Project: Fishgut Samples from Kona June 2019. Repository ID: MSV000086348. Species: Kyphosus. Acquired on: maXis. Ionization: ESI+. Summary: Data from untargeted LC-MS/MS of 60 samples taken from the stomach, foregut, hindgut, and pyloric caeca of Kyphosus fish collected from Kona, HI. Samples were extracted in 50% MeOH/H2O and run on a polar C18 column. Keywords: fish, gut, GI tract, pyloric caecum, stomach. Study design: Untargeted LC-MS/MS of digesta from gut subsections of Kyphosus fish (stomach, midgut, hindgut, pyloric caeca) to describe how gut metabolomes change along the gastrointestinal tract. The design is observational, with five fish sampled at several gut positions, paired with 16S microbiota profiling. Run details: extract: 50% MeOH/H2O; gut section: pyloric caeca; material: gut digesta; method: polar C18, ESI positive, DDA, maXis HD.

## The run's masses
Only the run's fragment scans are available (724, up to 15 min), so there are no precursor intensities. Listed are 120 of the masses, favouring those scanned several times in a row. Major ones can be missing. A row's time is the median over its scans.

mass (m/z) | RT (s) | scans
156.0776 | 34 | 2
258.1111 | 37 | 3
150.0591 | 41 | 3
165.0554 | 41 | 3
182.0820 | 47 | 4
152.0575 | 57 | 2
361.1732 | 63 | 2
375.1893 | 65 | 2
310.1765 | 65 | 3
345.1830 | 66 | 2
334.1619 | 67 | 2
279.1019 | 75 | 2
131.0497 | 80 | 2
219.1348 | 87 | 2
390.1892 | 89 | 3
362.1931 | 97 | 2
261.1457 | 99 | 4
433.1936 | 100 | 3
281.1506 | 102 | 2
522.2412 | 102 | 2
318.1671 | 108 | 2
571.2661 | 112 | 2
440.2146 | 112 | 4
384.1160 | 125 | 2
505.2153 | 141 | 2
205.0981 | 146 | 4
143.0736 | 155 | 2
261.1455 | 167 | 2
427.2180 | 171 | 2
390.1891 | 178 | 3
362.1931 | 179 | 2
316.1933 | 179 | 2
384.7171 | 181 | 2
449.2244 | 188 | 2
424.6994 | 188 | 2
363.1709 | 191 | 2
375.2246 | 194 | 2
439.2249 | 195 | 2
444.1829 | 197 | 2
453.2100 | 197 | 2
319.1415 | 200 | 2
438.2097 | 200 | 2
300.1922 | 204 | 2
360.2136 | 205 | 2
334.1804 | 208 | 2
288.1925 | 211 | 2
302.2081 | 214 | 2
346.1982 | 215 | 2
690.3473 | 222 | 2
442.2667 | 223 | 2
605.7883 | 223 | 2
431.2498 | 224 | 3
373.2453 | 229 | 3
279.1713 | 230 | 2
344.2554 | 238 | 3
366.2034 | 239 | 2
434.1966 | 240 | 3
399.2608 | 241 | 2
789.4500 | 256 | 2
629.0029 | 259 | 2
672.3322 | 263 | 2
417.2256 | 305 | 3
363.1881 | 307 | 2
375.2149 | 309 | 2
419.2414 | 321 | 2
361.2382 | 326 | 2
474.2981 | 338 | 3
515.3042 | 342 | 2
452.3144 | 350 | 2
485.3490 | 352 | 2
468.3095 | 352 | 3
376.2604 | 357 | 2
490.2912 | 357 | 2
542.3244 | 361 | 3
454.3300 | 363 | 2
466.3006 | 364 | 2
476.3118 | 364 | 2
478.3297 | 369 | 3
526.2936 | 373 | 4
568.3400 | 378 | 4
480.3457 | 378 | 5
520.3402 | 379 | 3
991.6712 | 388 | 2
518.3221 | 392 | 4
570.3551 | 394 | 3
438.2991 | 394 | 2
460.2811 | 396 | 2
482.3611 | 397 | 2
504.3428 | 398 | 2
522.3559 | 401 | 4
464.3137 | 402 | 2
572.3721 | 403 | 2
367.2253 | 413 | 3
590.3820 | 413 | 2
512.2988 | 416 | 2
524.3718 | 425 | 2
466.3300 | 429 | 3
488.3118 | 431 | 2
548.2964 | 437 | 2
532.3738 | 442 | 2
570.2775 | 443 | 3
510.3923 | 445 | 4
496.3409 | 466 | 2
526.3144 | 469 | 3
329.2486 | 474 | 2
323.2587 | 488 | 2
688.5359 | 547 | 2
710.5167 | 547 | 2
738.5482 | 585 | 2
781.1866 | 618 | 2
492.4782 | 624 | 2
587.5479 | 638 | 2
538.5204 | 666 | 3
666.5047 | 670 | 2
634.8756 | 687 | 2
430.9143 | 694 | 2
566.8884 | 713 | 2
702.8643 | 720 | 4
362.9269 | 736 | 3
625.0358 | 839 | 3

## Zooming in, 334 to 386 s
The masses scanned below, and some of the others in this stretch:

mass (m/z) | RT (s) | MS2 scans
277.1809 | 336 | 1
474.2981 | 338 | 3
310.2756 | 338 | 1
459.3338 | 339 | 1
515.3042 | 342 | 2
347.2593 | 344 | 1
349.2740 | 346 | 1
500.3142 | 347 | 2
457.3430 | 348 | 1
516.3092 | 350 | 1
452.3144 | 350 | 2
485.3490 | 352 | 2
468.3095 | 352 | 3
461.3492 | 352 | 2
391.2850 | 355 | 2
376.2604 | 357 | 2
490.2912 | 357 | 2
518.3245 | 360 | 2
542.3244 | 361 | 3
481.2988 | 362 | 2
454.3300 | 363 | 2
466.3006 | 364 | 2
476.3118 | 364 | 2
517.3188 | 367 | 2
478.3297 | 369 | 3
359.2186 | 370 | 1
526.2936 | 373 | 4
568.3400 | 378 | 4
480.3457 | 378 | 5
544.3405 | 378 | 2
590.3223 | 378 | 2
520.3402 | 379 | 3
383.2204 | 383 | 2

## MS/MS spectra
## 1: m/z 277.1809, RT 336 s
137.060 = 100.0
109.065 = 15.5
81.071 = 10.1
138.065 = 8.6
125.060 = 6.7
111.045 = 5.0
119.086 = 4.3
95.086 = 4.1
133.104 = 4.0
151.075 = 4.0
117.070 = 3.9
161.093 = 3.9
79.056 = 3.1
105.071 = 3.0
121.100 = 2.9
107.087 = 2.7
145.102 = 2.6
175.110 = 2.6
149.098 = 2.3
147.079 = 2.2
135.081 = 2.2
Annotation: Composition C17H25O3+; not identified further. (p = 1.00).
Peak formulas, by exact mass: 137.060 = C8H9O2+; 125.060 = C7H9O2+; 119.086 = C9H11+; 111.045 = C6H7O2+; 109.065 = C7H9O+; 95.086 = C7H11+; 81.071 = C6H9+

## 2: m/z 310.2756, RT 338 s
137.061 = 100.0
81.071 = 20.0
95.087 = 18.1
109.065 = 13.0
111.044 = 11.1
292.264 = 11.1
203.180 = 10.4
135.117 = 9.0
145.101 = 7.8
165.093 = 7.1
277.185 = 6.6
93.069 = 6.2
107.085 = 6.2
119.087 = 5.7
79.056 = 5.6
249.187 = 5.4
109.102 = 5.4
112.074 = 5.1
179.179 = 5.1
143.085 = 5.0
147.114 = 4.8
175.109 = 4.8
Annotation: Composition C19H36NO2+; not identified further. (p = 0.99).
Peak formulas, by exact mass: 292.264 = C19H34NO+ loss of H2O; 165.093 = C10H13O2+; 145.101 = C11H13+; 143.085 = C11H11+; 137.061 = C8H9O2+; 135.117 = C10H15+; 119.087 = C9H11+; 111.044 = C6H7O2+; 109.102 = C8H13+; 109.065 = C7H9O+; 107.085 = C8H11+; 95.087 = C7H11+; 93.069 = C7H9+; 81.071 = C6H9+; 79.056 = C6H7+

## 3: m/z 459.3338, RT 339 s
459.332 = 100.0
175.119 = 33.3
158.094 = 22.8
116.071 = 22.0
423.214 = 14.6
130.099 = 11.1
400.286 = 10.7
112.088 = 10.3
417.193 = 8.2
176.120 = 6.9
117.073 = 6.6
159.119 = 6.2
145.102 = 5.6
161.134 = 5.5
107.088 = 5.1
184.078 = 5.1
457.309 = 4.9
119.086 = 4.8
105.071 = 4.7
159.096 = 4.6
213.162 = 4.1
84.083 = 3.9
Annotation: Likely formula C26H42N4O3 ([M+H]+, ion C26H43N4O3+). (p = 0.92). Likely class: Carboxylic acids and derivatives.
Peak formulas, by exact mass: 459.332 = precursor; 400.286 = C25H38NO3+ loss of CH5N3; 213.162 = C11H21N2O2+; 184.078 = C12H10NO+; 175.119 = C6H15N4O2+; 161.134 = C12H17+; 159.119 = C12H15+; 158.094 = C6H12N3O2+; 145.102 = C11H13+; 130.099 = C5H12N3O+; 119.086 = C9H11+; 116.071 = C5H10NO2+; 112.088 = C5H10N3+; 105.071 = C8H9+

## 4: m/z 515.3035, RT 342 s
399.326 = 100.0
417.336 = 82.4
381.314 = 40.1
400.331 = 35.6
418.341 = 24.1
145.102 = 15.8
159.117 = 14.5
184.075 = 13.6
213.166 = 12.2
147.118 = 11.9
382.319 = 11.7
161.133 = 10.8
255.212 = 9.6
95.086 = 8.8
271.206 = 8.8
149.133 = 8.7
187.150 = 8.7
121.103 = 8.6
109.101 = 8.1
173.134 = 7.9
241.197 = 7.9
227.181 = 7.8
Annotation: Likely formula C27H46O7S ([M+H]+, ion C27H47O7S+).

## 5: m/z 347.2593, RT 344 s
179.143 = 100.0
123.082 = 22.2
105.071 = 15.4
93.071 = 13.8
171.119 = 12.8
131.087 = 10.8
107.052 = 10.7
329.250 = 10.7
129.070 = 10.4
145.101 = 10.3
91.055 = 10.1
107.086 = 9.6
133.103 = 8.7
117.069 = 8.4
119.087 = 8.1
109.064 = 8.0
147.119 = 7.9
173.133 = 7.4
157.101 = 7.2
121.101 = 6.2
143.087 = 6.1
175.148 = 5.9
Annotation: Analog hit: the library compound | CC(C)C1=CC2=CCC3C(C)(C(=O)O)CCCC3(C)C2CC1=O | [M+H]+ | delta +30.0470 | +C2H6. Formula C22H34O3, [M+H]+. Treat the relationship as a lead only.
Peak formulas, by exact mass: 179.143 = C12H19O+; 173.133 = C13H17+; 171.119 = C13H15+; 157.101 = C12H13+; 147.119 = C11H15+; 145.101 = C11H13+; 143.087 = C11H11+; 133.103 = C10H13+; 131.087 = C10H11+; 129.070 = C10H9+; 121.101 = C9H13+; 119.087 = C9H11+; 107.086 = C8H11+; 105.071 = C8H9+; 93.071 = C7H9+; 91.055 = C7H7+

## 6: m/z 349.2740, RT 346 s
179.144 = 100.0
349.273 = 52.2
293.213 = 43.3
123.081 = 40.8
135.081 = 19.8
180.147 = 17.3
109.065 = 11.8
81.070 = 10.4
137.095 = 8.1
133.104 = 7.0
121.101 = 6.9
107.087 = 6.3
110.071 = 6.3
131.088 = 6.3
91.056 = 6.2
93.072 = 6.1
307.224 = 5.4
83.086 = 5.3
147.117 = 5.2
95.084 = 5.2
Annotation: Tentative composition C22H37O3+. (p = 0.77).
Structure candidates for C22H36O3 [M+H]+, most likely first: CCCC=Cc1oc(CCCCCCCCCCC(=O)O)c(C)c1C (9%); 12,15-Epoxy-13,14-dimethyleicosa-10,12,14-trienoic acid, CCCCCc1oc(C=CCCCCCCCCC(=O)O)c(C)c1C (7%); none of these (84%)
Peak formulas, by exact mass: 349.273 = precursor; 293.213 = C18H29O3+ loss of C4H8; 179.144 = C12H19O+; 147.117 = C11H15+; 135.081 = C9H11O+; 123.081 = C8H11O+; 121.101 = C9H13+; 109.065 = C7H9O+; 107.087 = C8H11+; 93.072 = C7H9+; 91.056 = C7H7+; 83.086 = C6H11+; 81.070 = C6H9+

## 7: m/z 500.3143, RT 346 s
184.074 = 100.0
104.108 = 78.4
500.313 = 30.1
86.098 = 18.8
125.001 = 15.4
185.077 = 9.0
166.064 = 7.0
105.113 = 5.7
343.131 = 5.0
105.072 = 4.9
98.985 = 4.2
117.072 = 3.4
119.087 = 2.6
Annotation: Composition C26H47NO6P+; not identified further. (p = 0.97). Likely class: Glycerophospholipids.
Peak formulas, by exact mass: 500.313 = precursor; 343.131 = C16H24O6P+; 184.074 = C5H15NO4P+; 166.064 = C5H13NO3P+; 125.001 = C2H6O4P+; 104.108 = C5H14NO+; 98.985 = H4O4P+; 86.098 = C5H12N+

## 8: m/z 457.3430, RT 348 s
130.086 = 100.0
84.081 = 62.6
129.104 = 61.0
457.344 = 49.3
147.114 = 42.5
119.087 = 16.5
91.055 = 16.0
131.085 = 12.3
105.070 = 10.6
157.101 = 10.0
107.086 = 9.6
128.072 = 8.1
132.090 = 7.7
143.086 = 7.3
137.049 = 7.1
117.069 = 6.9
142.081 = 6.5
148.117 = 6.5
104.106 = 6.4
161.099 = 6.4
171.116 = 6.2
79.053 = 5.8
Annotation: Tentative: FA 22:6 amide of lysine (C28H44N2O3, [M+H]+). The chain is known only by its carbons and double bonds.
Peak formulas, by exact mass: 457.344 = precursor; 157.101 = C12H13+; 147.114 = C6H15N2O2+; 143.086 = C11H11+; 131.085 = C10H11+; 130.086 = C6H12NO2+; 128.072 = C6H10NO2+; 119.087 = C9H11+; 117.069 = C9H9+; 107.086 = C8H11+; 105.070 = C8H9+; 91.055 = C7H7+; 84.081 = C5H10N+

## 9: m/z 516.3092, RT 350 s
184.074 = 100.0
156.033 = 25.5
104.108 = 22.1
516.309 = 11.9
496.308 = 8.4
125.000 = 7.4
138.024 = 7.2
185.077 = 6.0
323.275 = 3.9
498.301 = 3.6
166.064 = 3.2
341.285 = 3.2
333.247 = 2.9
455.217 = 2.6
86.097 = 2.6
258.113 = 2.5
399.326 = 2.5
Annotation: Level 3: LPC 18:4 | C26H46NO7P | [M+H]+.
Peak formulas, by exact mass: 516.309 = precursor; 184.074 = C5H15NO4P+; 125.000 = C2H6O4P+; 104.108 = C5H14NO+

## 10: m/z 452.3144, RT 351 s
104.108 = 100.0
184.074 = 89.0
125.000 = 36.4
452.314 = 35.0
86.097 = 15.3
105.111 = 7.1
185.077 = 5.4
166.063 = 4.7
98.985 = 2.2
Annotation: A weak lead: LPC O-14:1, C22H46NO6P, [M+H]+. (p = 0.57).
Peak formulas, by exact mass: 452.314 = precursor; 184.074 = C5H15NO4P+; 166.063 = C5H13NO3P+; 125.000 = C2H6O4P+; 104.108 = C5H14NO+; 86.097 = C5H12N+

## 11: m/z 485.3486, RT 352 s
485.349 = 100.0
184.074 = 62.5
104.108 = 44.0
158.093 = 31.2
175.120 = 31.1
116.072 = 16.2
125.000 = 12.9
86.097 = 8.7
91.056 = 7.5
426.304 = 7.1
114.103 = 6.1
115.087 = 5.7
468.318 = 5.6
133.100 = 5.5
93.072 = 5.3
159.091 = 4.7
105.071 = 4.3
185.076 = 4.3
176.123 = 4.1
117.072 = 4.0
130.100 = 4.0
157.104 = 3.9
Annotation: Formula C28H44N4O3 ([M+H]+), rings plus double bonds: 9. No structure assigned.
Peak formulas, by exact mass: 485.349 = precursor; 426.304 = C27H40NO3+ loss of CH5N3; 175.120 = C6H15N4O2+; 158.093 = C6H12N3O2+; 116.072 = C5H10NO2+; 115.087 = C5H11N2O+; 114.103 = C5H12N3+; 105.071 = C8H9+; 104.108 = C5H14NO+; 93.072 = C7H9+; 91.056 = C7H7+; 86.097 = C5H12N+

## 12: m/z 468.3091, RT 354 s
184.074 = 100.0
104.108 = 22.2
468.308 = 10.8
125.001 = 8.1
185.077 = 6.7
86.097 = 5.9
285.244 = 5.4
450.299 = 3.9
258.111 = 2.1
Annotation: Level 3: LPC 14:0 | C22H46NO7P | [M+H]+. The spectrum gives chain length, not branching or attachment site.
Peak formulas, by exact mass: 468.308 = precursor; 285.244 = C17H33O3+; 184.074 = C5H15NO4P+; 125.001 = C2H6O4P+; 104.108 = C5H14NO+; 86.097 = C5H12N+

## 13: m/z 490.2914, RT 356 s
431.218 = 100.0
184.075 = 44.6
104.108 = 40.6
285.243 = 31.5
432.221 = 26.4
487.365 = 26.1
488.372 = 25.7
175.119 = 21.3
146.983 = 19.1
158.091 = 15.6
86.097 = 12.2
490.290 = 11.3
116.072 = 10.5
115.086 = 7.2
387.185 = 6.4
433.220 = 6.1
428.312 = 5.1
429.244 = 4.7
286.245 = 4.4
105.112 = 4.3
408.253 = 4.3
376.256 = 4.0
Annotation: [M+Na]+ of C22H46NO7P. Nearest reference: LPC 14:0; the fit is partial.
Peak formulas, by exact mass: 490.290 = precursor; 431.218 = C19H37NaO7P+ loss of C3H9N; 285.243 = C17H33O3+; 146.983 = C2H5NaO4P+; 104.108 = C5H14NO+; 86.097 = C5H12N+

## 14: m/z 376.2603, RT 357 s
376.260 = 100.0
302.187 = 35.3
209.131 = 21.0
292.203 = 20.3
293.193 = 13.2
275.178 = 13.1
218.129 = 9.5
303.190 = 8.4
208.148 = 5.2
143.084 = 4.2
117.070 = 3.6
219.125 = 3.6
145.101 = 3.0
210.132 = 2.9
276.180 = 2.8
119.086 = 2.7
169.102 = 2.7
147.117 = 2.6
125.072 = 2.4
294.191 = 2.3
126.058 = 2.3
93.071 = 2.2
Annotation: [M+H]+ of C21H33N3O3; best candidate, uncertain: CC(C)(C)C(=O)Nc1cc(NC(=O)C(C)(C)C)cc(NC(=O)C(C)(C)C)c1. (p = 0.69). Likely class: Benzene and substituted derivatives.
Structure candidates for C21H33N3O3 [M+H]+, most likely first: CC(C)(C)C(=O)Nc1cc(NC(=O)C(C)(C)C)cc(NC(=O)C(C)(C)C)c1 (69%); none of these (31%)
Peak formulas, by exact mass: 376.260 = precursor; 302.187 = C17H24N3O2+ loss of C4H10O; 292.203 = C16H26N3O2+ loss of C5H8O; 275.178 = C16H23N2O2+; 218.129 = C12H16N3O+; 209.131 = C11H17N2O2+; 169.102 = C13H13+; 147.117 = C11H15+; 145.101 = C11H13+; 125.072 = C6H9N2O+; 119.086 = C9H11+; 117.070 = C9H9+; 93.071 = C7H9+

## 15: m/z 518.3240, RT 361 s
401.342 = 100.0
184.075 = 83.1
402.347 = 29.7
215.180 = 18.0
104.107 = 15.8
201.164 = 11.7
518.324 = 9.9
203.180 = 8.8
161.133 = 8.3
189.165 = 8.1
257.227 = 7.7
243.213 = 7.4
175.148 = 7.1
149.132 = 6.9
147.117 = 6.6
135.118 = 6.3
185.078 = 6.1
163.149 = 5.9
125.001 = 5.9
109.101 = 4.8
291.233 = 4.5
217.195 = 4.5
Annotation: Fragments are those of a lysophosphatidylcholine. Mass fits LPC 18:3, C26H48NO7P, as [M+H]+.
Peak formulas, by exact mass: 518.324 = precursor; 291.233 = C19H31O2+; 257.227 = C19H29+; 243.213 = C18H27+; 217.195 = C16H25+; 215.180 = C16H23+; 203.180 = C15H23+; 201.164 = C15H21+; 189.165 = C14H21+; 184.075 = C5H15NO4P+; 175.148 = C13H19+; 163.149 = C12H19+; 161.133 = C12H17+; 149.132 = C11H17+; 147.117 = C11H15+; 135.118 = C10H15+; 125.001 = C2H6O4P+; 109.101 = C8H13+; 104.107 = C5H14NO+

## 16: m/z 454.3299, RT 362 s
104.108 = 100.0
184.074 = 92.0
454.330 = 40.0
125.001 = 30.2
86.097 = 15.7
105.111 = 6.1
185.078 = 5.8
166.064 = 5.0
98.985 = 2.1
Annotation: Probably LPC O-14:0, C22H48NO6P, as [M+H]+. (p = 0.80).
Peak formulas, by exact mass: 454.330 = precursor; 184.074 = C5H15NO4P+; 166.064 = C5H13NO3P+; 125.001 = C2H6O4P+; 104.108 = C5H14NO+; 86.097 = C5H12N+

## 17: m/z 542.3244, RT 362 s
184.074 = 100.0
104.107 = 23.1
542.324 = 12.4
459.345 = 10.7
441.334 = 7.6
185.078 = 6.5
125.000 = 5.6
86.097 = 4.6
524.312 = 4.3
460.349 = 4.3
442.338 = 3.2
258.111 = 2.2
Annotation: [M+H]+ of LPC 20:5, C28H48NO7P (rule-based lipid annotation). The chain is known only by its carbons and double bonds.
Peak formulas, by exact mass: 542.324 = precursor; 184.074 = C5H15NO4P+; 125.000 = C2H6O4P+; 104.107 = C5H14NO+; 86.097 = C5H12N+

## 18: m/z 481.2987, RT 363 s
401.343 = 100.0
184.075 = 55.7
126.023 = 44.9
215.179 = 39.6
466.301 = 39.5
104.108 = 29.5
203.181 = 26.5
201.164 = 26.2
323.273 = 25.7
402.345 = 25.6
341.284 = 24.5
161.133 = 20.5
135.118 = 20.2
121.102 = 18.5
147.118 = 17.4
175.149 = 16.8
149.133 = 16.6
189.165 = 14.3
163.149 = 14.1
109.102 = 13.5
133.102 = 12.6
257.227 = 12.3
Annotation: Mass differences fit SO3 to 401.343. Small ions: 163.149 C12H19+, 161.133 C12H17+, 149.133 C11H17+, 147.118 C11H15+, 135.118 C10H15+, 133.102 C10H13+, 121.102 C9H13+, 109.102 C8H13+, 104.108 C5H14NO+.

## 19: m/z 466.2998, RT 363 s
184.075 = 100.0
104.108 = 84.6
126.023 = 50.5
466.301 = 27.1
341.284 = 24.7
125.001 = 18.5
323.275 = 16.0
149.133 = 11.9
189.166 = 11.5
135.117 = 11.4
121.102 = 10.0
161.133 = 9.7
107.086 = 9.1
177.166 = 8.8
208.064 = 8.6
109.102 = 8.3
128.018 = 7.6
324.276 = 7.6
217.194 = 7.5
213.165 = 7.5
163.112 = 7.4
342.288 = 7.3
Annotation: Tentative formulas, best first: C26H44NO4S+ 0.70. If C26H44NO4S+: fragments: 341.284 C24H37O+, 323.275 C24H35+, 213.165 C16H21+, 208.064 C7H14NO4S+, 189.166 C14H21+, 177.166 C13H21+, 163.112 C11H15O+, 161.133 C12H17+, 149.133 C11H17+, 135.117 C10H15+, 128.018 C5H6NOS+, 126.023 C2H8NO3S+, 121.102 C9H13+, 109.102 C8H13+, 107.086 C8H11+, 104.108 C5H14NO+.

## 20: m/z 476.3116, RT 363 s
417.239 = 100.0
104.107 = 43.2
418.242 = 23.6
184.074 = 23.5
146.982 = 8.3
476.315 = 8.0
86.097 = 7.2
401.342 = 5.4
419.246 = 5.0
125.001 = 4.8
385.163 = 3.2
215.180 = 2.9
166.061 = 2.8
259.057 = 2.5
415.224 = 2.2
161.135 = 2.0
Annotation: Appears at about the same time as scan 16, and together they fit one molecule, C22H48NO6P, as [M+H]+ there and [M+Na]+ here. Probably LPC O-14:0, C22H48NO6P, as [M+Na]+. (p = 0.72).
Peak formulas, by exact mass: 476.315 = precursor; 417.239 = C19H39NaO6P+ loss of C3H9N; 146.982 = C2H5NaO4P+; 104.107 = C5H14NO+; 86.097 = C5H12N+

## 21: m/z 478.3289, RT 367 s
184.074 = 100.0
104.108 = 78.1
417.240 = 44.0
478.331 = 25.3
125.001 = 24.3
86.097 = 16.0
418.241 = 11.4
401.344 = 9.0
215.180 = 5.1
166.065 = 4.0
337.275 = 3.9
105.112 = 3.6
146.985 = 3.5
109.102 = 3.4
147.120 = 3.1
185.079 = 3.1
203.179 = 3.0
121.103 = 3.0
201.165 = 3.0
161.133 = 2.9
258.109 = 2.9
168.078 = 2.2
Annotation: Composition C24H49NO6P+; not identified further. (p = 1.00). Likely class: Glycerophospholipids.
Peak formulas, by exact mass: 478.331 = precursor; 215.180 = C16H23+; 184.074 = C5H15NO4P+; 125.001 = C2H6O4P+; 104.108 = C5H14NO+; 86.097 = C5H12N+

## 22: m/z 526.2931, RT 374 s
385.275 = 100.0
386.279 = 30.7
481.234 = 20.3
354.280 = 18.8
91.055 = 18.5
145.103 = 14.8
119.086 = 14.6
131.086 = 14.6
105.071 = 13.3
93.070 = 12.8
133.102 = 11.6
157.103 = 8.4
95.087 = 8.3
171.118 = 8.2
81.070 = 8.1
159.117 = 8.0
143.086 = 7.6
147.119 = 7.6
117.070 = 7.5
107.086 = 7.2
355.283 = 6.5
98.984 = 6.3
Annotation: [M+H]+ of LPE 22:6, C27H44NO7P (rule-based lipid annotation). Double-bond position and branching are not determined.
Peak formulas, by exact mass: 481.234 = C25H38O7P+ loss of C2H7N; 385.275 = C25H37O3+; 171.118 = C13H15+; 159.117 = C12H15+; 157.103 = C12H13+; 147.119 = C11H15+; 145.103 = C11H13+; 143.086 = C11H11+; 133.102 = C10H13+; 131.086 = C10H11+; 119.086 = C9H11+; 117.070 = C9H9+; 107.086 = C8H11+; 105.071 = C8H9+; 98.984 = H4O4P+; 95.087 = C7H11+; 93.070 = C7H9+; 91.055 = C7H7+; 81.070 = C6H9+

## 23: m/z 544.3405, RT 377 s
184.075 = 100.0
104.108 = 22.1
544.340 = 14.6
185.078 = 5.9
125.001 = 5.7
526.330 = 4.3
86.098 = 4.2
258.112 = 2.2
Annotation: Level 3: LPC 20:4 | C28H50NO7P | [M+H]+.
Peak formulas, by exact mass: 544.340 = precursor; 526.330 = C28H49NO6P+ loss of H2O; 184.075 = C5H15NO4P+; 125.001 = C2H6O4P+; 104.108 = C5H14NO+; 86.098 = C5H12N+

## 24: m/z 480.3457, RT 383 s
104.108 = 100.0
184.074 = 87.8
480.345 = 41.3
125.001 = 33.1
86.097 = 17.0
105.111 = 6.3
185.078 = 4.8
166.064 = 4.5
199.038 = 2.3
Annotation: Composition C24H51NO6P+; not identified further. (p = 1.00). Likely class: Glycerophospholipids.
Peak formulas, by exact mass: 480.345 = precursor; 184.074 = C5H15NO4P+; 166.064 = C5H13NO3P+; 125.001 = C2H6O4P+; 104.108 = C5H14NO+; 86.097 = C5H12N+

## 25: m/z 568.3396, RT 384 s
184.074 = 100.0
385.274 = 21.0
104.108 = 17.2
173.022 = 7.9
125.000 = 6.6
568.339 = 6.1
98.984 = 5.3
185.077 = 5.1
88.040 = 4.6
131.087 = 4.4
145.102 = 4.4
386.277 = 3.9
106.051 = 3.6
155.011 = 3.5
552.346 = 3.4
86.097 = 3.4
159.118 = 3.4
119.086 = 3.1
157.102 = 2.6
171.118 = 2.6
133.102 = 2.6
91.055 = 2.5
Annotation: LPC 22:6, C30H50NO7P, [M+H]+; lysophosphatidylcholine by its class-specific fragments.
Peak formulas, by exact mass: 568.339 = precursor; 184.074 = C5H15NO4P+; 173.022 = C3H10O6P+; 145.102 = C11H13+; 131.087 = C10H11+; 125.000 = C2H6O4P+; 104.108 = C5H14NO+; 98.984 = H4O4P+; 88.040 = C3H6NO2+

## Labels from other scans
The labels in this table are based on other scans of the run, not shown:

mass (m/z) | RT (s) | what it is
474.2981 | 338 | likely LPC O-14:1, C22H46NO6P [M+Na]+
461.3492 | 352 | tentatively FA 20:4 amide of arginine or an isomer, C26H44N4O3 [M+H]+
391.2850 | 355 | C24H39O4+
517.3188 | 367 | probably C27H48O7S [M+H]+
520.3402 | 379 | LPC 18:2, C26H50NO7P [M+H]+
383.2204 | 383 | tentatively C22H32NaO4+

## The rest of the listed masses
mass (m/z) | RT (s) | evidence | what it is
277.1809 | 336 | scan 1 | C17H25O3+
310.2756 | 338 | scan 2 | C19H36NO2+
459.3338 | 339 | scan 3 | probably C26H42N4O3 [M+H]+
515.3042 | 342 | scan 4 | probably C27H46O7S [M+H]+
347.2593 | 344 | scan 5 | probably C22H34O3 [M+H]+
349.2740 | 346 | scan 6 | tentatively C22H37O3+
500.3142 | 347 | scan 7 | C26H47NO6P+
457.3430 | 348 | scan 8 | tentatively FA 22:6 amide of lysine or an isomer, C28H44N2O3 [M+H]+
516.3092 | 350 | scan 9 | LPC 18:4, C26H46NO7P [M+H]+
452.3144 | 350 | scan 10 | tentatively LPC O-14:1, C22H46NO6P [M+H]+
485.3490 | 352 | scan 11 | probably C28H44N4O3 [M+H]+
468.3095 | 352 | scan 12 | LPC 14:0, C22H46NO7P [M+H]+
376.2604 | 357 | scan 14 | tentatively CC(C)(C)C(=O)Nc1cc(NC(=O)C(C)(C)C)cc(NC(=O)C(C)(C)C)c1, C21H33N3O3 [M+H]+, usually a lab contaminant
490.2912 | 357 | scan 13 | tentatively LPC 14:0 or an isomer, C22H46NO7P [M+Na]+
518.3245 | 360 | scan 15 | LPC 18:3, C26H48NO7P [M+H]+
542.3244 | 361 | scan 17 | LPC 20:5, C28H48NO7P [M+H]+
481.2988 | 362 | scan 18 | unlabelled
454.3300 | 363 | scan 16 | likely LPC O-14:0, C22H48NO6P [M+H]+
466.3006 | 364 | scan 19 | unlabelled
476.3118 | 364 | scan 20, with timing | probably [M+Na]+ of the molecule that gives 454.3300 (likely LPC O-14:0)
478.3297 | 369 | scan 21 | C24H49NO6P+
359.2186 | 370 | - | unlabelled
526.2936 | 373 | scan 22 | LPE 22:6, C27H44NO7P [M+H]+
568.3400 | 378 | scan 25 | LPC 22:6, C30H50NO7P [M+H]+
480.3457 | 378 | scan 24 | C24H51NO6P+
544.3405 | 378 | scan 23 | LPC 20:4, C28H50NO7P [M+H]+
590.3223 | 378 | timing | probably [M+Na]+ of the molecule that gives 568.3400 (LPC 22:6)

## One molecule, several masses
- At 363 s, 2 masses probably come from one molecule, likely LPC O-14:0 (C22H48NO6P): 454.3300 [M+H]+ and 476.3118 [M+Na]+.
- At 378 s, 2 masses probably come from one molecule, LPC 22:6 (C30H50NO7P): 568.3400 [M+H]+ and 590.3223 [M+Na]+.